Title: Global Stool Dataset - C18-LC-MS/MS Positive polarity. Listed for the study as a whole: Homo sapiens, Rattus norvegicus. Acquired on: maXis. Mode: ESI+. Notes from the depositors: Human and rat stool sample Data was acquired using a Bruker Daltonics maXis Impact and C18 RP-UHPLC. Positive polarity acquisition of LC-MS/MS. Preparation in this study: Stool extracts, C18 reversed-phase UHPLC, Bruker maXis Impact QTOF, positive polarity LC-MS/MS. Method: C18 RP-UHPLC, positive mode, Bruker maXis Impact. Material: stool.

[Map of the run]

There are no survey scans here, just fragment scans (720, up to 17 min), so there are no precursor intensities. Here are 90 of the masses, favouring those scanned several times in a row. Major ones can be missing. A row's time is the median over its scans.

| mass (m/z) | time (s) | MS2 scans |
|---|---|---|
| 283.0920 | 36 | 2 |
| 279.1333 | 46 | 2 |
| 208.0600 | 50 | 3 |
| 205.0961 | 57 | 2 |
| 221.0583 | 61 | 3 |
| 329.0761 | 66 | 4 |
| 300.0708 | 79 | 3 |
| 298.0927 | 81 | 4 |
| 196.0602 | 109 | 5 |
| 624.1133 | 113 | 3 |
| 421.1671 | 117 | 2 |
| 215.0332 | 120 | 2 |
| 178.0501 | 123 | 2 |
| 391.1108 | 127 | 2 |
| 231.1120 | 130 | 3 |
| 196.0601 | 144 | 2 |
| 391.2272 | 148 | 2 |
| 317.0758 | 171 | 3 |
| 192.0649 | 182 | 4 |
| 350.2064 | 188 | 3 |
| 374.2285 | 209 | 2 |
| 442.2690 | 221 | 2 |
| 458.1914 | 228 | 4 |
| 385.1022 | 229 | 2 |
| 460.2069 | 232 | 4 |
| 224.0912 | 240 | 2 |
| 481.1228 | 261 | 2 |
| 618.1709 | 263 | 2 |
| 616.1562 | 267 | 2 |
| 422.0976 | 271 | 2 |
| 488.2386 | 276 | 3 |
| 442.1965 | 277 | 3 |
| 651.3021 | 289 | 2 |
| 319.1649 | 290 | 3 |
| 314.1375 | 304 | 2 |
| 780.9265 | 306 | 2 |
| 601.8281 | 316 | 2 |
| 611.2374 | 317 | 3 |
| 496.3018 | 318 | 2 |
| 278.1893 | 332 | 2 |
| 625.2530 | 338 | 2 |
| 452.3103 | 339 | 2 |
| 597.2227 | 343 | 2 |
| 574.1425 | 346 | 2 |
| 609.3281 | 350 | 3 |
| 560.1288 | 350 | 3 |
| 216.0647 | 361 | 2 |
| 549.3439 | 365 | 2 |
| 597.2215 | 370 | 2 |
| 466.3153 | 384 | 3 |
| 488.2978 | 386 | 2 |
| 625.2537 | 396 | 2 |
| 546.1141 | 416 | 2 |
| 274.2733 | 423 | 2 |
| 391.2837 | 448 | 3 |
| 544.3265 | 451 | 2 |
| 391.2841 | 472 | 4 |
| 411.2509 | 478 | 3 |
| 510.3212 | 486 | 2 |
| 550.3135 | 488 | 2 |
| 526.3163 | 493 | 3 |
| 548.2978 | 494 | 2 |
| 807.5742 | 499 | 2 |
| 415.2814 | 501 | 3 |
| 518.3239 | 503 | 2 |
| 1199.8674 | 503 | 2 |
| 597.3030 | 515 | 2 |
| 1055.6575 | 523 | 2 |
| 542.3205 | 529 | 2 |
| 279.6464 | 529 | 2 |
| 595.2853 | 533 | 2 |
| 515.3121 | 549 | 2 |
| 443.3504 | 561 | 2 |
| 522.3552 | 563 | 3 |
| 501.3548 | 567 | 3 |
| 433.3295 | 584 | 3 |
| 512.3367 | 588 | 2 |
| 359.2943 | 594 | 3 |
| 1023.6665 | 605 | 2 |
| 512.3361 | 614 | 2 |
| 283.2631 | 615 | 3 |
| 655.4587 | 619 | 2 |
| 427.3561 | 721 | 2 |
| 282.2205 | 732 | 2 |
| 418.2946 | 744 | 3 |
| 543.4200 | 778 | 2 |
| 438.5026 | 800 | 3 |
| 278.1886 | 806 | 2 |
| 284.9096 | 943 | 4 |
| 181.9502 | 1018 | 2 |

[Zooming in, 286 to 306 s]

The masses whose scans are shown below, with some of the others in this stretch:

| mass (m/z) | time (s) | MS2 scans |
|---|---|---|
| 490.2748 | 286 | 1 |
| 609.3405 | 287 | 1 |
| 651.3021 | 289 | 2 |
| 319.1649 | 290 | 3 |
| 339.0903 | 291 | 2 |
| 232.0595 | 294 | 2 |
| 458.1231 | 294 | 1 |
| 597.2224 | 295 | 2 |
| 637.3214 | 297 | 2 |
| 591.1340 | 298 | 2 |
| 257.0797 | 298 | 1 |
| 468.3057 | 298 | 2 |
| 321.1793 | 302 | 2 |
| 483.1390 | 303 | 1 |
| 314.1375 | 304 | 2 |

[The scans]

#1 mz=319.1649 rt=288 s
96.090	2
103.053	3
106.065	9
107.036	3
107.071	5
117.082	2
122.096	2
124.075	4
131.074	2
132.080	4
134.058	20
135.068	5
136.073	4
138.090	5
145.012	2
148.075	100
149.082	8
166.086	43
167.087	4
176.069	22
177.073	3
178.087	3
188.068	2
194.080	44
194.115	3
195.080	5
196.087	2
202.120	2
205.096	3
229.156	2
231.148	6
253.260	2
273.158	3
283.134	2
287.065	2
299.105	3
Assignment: Ion C17H23N2O4+, likely [M+H]+ of C17H22N2O4; structure open.
Fragment ions:
106.065: C7H8N+
107.071: C4H11O3+
124.075: C7H10NO+ (loss of C10H13NO3)
132.080: C9H10N+ (loss of C8H13NO4)
134.058: C8H8NO+ (loss of C9H15NO3)
138.090: C8H12NO+ (loss of C9H11NO3)
148.075: C9H10NO+ (loss of C8H13NO3)
166.086: C9H12NO2+ (loss of C8H11NO2)
176.069: C10H10NO2+ (loss of C7H13NO2)
194.080: C10H12NO3+ (loss of C7H11NO)
195.080: C14H11O+
231.148: C14H19N2O+ (loss of C3H4O3)

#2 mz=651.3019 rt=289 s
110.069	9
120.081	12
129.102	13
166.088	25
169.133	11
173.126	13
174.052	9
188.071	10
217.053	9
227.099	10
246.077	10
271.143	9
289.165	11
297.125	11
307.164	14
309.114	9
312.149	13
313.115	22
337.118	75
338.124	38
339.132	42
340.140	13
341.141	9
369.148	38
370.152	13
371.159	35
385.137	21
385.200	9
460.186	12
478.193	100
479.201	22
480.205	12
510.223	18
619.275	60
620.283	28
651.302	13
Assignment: Ion C34H43N4O9+, likely [M+H]+ of C34H42N4O9; structure open. Class: Tetrapyrroles and derivatives.
Fragment ions:
129.102: C6H13N2O+
169.133: C9H17N2O+
188.071: C11H10NO2+
246.077: C13H12NO4+
271.143: C16H19N2O2+
307.164: C16H23N2O4+
312.149: C21H18N3+
313.115: C17H17N2O4+
337.118: C19H17N2O4+
338.124: C16H20NO7+
339.132: C19H19N2O4+
340.140: C19H20N2O4+•
369.148: C25H21O3+
371.159: C20H23N2O5+
385.137: C20H21N2O6+
478.193: C26H28N3O6+ (loss of C8H15NO3)
479.201: C23H31N2O9+ (loss of C11H12N2)
480.205: C23H32N2O9+•
619.275: C33H39N4O8+ (loss of CH4O)
620.283: C33H40N4O8+•
651.302: C34H43N4O9+ (precursor)
Candidates for C34H42N4O9 [M+H]+, with the chance of each:
COC(=O)C1C(=O)c2c([nH]c(CC3NC(=O)C(C)=C3CCO)c2C)C1c1[nH]c(CC2NC(=O)C(CCO)=C2C)c(C)c1CCC(=O)O (in silico) (0.17)
something else (0.83)

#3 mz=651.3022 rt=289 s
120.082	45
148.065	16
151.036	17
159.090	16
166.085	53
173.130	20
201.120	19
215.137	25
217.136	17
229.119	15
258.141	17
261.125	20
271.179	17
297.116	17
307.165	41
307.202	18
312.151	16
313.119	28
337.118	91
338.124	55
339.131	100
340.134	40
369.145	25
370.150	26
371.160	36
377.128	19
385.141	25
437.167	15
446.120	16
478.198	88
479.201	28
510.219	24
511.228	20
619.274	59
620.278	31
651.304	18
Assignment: Ion C34H43N4O9+, likely [M+H]+ of C34H42N4O9; structure open. Class: Tetrapyrroles and derivatives. This scan alone may not settle the call.
Fragment ions:
151.036: C6H5N3O2+•
166.085: C9H12NO2+
215.137: C10H19N2O3+
229.119: C10H17N2O4+
258.141: C20H18+•
261.125: C19H17O+
271.179: C17H23N2O+
307.165: C16H23N2O4+
337.118: C19H17N2O4+
339.131: C19H19N2O4+
370.150: C17H24NO8+
371.160: C20H23N2O5+
377.128: C13H21N4O9+
385.141: C25H21O4+
510.219: C27H32N3O7+ (loss of C7H11NO2)
511.228: C29H35O8+ (loss of C5H8N4O)
619.274: C33H39N4O8+ (loss of CH4O)
620.278: C33H40N4O8+•
651.304: C34H43N4O9+ (precursor)
Candidates for C34H42N4O9 [M+H]+, with the chance of each:
COC(=O)C1C(=O)c2c([nH]c(CC3NC(=O)C(C)=C3CCO)c2C)C1c1[nH]c(CC2NC(=O)C(CCO)=C2C)c(C)c1CCC(=O)O (in silico) (0.14)
something else (0.86)

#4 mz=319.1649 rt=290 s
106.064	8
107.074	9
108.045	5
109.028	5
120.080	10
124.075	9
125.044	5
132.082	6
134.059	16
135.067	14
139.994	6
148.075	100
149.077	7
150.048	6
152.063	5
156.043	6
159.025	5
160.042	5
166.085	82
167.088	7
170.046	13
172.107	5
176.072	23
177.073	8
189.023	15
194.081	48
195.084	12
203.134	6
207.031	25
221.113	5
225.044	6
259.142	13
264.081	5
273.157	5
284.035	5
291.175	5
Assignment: Ion C17H23N2O4+, likely [M+H]+ of C17H22N2O4; structure open.
Fragment ions:
106.064: C7H8N+
108.045: C6H6NO+
109.028: C6H5O2+
120.080: C8H10N+ (loss of C9H13NO4)
124.075: C7H10NO+ (loss of C10H13NO3)
134.059: C8H8NO+ (loss of C9H15NO3)
135.067: C8H9NO+•
148.075: C9H10NO+ (loss of C8H13NO3)
156.043: C10H6NO+ (loss of C7H17NO3)
166.085: C9H12NO2+ (loss of C8H11NO2)
170.046: C10H6N2O+•
194.081: C10H12NO3+ (loss of C7H11NO)
259.142: C15H19N2O2+ (loss of C2H4O2)
273.157: C16H21N2O2+ (loss of CH2O2)

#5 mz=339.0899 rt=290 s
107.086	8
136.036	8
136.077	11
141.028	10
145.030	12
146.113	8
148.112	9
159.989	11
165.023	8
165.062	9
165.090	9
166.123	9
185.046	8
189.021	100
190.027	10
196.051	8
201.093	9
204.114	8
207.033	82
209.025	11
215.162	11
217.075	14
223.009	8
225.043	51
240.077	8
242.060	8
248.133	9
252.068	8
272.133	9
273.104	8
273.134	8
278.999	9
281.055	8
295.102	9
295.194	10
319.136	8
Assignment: Reads as siloxane background ion. This scan alone may not settle the call.

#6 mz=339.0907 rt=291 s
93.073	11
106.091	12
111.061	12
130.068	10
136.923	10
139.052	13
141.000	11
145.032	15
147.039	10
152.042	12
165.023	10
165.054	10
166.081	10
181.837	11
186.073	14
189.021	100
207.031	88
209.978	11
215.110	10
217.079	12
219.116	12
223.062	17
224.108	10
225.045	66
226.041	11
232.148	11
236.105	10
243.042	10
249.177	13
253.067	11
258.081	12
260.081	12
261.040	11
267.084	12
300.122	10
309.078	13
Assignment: Reads as siloxane background ion. This scan alone may not settle the call.

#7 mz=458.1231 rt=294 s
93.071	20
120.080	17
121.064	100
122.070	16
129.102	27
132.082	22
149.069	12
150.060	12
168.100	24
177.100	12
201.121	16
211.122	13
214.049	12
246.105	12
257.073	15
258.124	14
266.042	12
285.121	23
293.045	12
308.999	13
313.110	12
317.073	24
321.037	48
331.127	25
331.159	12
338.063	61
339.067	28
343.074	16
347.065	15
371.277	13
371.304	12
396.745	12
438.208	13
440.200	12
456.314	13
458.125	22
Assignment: Low-mass fragments fit 129.102 C6H13N2O+, 120.080 C8H10N+. Commonly read as 120.080 (phenylalanine immonium), though other structures fit.

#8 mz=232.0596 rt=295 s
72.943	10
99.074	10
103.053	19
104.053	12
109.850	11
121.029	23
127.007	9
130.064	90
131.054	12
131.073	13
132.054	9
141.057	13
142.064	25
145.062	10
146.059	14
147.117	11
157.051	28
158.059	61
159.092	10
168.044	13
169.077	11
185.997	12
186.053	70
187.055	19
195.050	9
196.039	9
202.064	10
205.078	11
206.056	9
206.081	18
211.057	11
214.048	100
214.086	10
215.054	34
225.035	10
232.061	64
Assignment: The ion is C12H10NO4+.
Fragment ions:
103.053: C8H7+ (loss of C4H3NO4)
121.029: C7H5O2+ (loss of C5H5NO2)
130.064: C9H8N+ (loss of C3H2O4)
131.073: C9H9N+•
141.057: C10H7N+•
142.064: C10H8N+ (loss of C2H2O4)
146.059: C9H8NO+ (loss of C3H2O3)
157.051: C10H7NO+•
158.059: C10H8NO+ (loss of C2H2O3)
168.044: C11H6NO+ (loss of CH2O2 + H2O)
186.053: C11H8NO2+ (loss of CH2O2)
214.048: C12H8NO3+ (loss of H2O)
232.061: C12H10NO4+ (precursor)
Candidates for C12H9NO4 [M+H]+, with the chance of each:
3-(carboxymethyl)-2-quinolinecarboxylic acid, O=C(O)Cc1cc2ccccc2nc1C(=O)O (0.15)
something else (0.85)

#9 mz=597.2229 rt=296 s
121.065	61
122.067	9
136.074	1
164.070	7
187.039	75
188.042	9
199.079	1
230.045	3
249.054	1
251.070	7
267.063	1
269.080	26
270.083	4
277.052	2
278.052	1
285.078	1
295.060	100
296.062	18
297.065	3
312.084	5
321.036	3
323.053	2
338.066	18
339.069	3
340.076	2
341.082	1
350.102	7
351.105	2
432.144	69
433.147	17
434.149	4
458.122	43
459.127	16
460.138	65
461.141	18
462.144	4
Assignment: [M+H]+ of C34H32N2O8; best candidate, uncertain: Cannabisin B, O=C(NCCc1ccc(O)cc1)C1=Cc2cc(O)c(O)cc2C(c2ccc(O)c(O)c2)C1C(=O)NCCc1ccc(O)cc1.
Fragment ions:
121.065: C8H9O+
164.070: C9H10NO2+
187.039: C11H7O3+
251.070: C16H11O3+
269.080: C16H13O4+
295.060: C17H11O5+
312.084: C17H14NO5+
338.066: C18H12NO6+
350.102: C20H16NO5+
432.144: C25H22NO6+ (loss of C9H11NO2)
458.122: C26H20NO7+ (loss of C8H13NO)
460.138: C26H22NO7+ (loss of C8H11NO)
Candidates for C34H32N2O8 [M+H]+, with the chance of each:
Cannabisin B, O=C(NCCc1ccc(O)cc1)C1=Cc2cc(O)c(O)cc2C(c2ccc(O)c(O)c2)C1C(=O)NCCc1ccc(O)cc1 (0.50)
O=C(C=C1c2ccc(O)c(O)c2C(c2ccc(O)c(O)c2)C1C(=O)NCCc1ccc(O)cc1)NCCc1ccc(O)cc1 (0.05)
O=C(C=C1c2cc(O)c(O)cc2C(c2ccc(O)c(O)c2)C1C(=O)NCCc1ccc(O)cc1)NCCc1ccc(O)cc1 (0.04)
O=C(NCCc1ccc(O)cc1)C1C(=Cc2ccc(O)c(O)c2)C(=O)N(CCc2ccc(O)cc2)C1c1ccc(O)c(O)c1 (0.03)
something else (0.38)

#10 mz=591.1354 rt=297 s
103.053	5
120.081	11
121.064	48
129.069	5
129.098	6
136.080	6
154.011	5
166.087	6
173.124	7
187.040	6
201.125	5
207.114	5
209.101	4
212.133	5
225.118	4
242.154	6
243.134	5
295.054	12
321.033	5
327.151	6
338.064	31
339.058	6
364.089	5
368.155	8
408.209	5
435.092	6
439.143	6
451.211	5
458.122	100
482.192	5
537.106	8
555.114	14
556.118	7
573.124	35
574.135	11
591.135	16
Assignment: Losses from the precursor: H2O to 573.124, 2 H2O to 555.114. Low-mass fragments fit 120.081 C8H10N+.

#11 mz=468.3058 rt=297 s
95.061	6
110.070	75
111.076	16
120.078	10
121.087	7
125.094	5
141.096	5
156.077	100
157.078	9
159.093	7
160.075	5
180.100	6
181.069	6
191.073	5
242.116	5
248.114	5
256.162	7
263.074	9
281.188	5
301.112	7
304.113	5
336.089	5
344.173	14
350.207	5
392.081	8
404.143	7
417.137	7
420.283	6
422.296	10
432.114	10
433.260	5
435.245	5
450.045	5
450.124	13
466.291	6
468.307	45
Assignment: Best ion formula, uncertain: C24H42N3O6+.
Fragment ions:
95.061: C5H7N2+
110.070: C5H8N3+
156.077: C6H10N3O2+
160.075: C10H10NO+
180.100: C10H14NO2+
242.116: C15H16NO2+
350.207: C18H28N3O4+ (loss of C6H14O2)
420.283: C23H38N3O4+ (loss of CH4O2)
468.307: C24H42N3O6+ (precursor)

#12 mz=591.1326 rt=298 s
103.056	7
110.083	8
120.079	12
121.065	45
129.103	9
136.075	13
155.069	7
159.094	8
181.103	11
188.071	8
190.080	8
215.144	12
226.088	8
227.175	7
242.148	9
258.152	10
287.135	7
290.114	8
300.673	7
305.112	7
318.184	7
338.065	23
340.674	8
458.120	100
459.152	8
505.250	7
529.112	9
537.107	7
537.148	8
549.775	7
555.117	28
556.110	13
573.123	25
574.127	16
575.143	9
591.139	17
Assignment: Losses from the precursor: H2O to 573.123. Low-mass fragments fit 121.065 C8H9O+.

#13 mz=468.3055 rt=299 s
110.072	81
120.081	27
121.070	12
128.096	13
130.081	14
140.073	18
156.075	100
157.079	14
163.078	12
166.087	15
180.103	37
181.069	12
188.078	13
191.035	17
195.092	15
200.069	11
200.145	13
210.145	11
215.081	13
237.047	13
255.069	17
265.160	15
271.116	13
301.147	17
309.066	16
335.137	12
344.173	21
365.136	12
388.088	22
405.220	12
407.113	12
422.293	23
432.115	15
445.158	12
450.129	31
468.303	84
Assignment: Best ion formula, uncertain: C24H42N3O6+. This scan alone may not settle the call.

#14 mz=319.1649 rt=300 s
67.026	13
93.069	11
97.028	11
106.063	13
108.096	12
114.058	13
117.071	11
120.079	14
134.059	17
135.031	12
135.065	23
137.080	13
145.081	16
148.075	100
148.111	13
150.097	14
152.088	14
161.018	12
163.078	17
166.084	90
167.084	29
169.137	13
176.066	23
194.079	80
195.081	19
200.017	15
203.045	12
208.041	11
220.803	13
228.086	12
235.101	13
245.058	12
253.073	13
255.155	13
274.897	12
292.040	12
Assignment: Ion C17H23N2O4+, likely [M+H]+ of C17H22N2O4; structure open. Much of the strong signal is not assigned to this ion.

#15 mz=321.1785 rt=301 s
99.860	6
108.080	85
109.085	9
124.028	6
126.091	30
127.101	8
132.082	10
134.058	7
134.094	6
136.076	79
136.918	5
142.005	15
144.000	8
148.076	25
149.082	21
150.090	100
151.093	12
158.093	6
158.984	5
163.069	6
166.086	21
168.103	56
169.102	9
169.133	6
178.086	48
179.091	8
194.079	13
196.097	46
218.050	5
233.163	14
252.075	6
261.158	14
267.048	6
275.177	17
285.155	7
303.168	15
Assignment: Ion C17H25N2O4+, likely [M+H]+ of C17H24N2O4; structure open.
Fragment ions:
108.080: C7H10N+
126.091: C7H12NO+ (loss of C10H13NO3)
134.058: C8H8NO+ (loss of C9H17NO3)
136.076: C8H10NO+ (loss of C9H15NO3)
148.076: C9H10NO+ (loss of C8H15NO3)
149.082: C9H11NO+•
150.090: C9H12NO+ (loss of C8H13NO3)
166.086: C9H12NO2+ (loss of C8H13NO2)
169.133: C9H17N2O+ (loss of C8H8O3)
178.086: C10H12NO2+ (loss of C7H13NO2)
196.097: C10H14NO3+ (loss of C7H11NO)
233.163: C14H21N2O+ (loss of C3H4O3)
261.158: C15H21N2O2+ (loss of C2H4O2)
303.168: C17H23N2O3+ (loss of H2O)

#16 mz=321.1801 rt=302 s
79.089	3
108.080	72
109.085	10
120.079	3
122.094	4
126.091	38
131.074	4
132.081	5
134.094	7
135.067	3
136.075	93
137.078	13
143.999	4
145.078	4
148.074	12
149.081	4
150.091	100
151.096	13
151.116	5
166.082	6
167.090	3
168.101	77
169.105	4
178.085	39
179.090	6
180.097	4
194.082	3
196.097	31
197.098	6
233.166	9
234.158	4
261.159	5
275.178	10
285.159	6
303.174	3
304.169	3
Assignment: Ion C17H25N2O4+, likely [M+H]+ of C17H24N2O4; structure open.
Fragment ions:
108.080: C7H10N+
126.091: C7H12NO+ (loss of C10H13NO3)
132.081: C9H10N+ (loss of C8H15NO4)
136.075: C8H10NO+ (loss of C9H15NO3)
148.074: C9H10NO+ (loss of C8H15NO3)
150.091: C9H12NO+ (loss of C8H13NO3)
168.101: C9H14NO2+ (loss of C8H11NO2)
178.085: C10H12NO2+ (loss of C7H13NO2)
196.097: C10H14NO3+ (loss of C7H11NO)
261.159: C15H21N2O2+ (loss of C2H4O2)
285.159: C17H21N2O2+ (loss of 2 H2O)

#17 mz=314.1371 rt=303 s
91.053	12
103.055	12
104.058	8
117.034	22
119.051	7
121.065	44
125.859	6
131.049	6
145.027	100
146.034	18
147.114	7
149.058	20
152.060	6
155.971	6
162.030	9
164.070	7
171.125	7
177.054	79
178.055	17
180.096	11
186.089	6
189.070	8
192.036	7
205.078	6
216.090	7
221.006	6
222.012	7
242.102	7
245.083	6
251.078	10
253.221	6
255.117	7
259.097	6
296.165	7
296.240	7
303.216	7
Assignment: Best ion formula, uncertain: C18H20NO4+. This scan alone may not settle the call.
Fragment ions:
91.053: C7H7+
103.055: C8H7+
121.065: C8H9O+ (loss of C10H11NO3)
131.049: C9H7O+ (loss of C9H13NO3)
145.027: C9H5O2+ (loss of C9H15NO2)
164.070: C9H10NO2+ (loss of C9H10O2)
177.054: C10H9O3+ (loss of C8H11NO)
189.070: C15H9+

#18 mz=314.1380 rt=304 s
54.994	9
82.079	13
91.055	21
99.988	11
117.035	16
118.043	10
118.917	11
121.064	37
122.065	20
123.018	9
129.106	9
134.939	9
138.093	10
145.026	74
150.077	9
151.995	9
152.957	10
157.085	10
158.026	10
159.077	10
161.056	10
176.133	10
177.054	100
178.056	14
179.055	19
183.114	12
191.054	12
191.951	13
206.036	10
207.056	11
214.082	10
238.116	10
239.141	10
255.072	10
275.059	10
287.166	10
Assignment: The ion is C18H20NO4+. Much of the strong signal is not assigned to this ion.

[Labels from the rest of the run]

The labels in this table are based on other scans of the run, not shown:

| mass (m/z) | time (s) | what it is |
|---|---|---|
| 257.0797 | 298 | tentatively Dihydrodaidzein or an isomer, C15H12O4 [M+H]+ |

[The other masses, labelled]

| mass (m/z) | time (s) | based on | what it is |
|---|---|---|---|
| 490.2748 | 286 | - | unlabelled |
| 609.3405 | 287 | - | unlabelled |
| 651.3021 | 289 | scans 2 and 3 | probably C34H42N4O9 [M+H]+ |
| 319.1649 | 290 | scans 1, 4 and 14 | probably C17H22N2O4 [M+H]+ |
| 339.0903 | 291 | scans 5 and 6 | probably a siloxane background ion |
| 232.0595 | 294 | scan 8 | C12H10NO4+ |
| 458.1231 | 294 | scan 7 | unlabelled |
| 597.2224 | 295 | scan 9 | tentatively Cannabisin B, C34H32N2O8 [M+H]+ |
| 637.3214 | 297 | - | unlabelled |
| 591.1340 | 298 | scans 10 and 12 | unlabelled |
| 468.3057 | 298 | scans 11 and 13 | tentatively C24H42N3O6+ |
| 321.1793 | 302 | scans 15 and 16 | probably C17H24N2O4 [M+H]+ |
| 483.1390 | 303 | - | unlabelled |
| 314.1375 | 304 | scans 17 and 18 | tentatively C18H20NO4+ |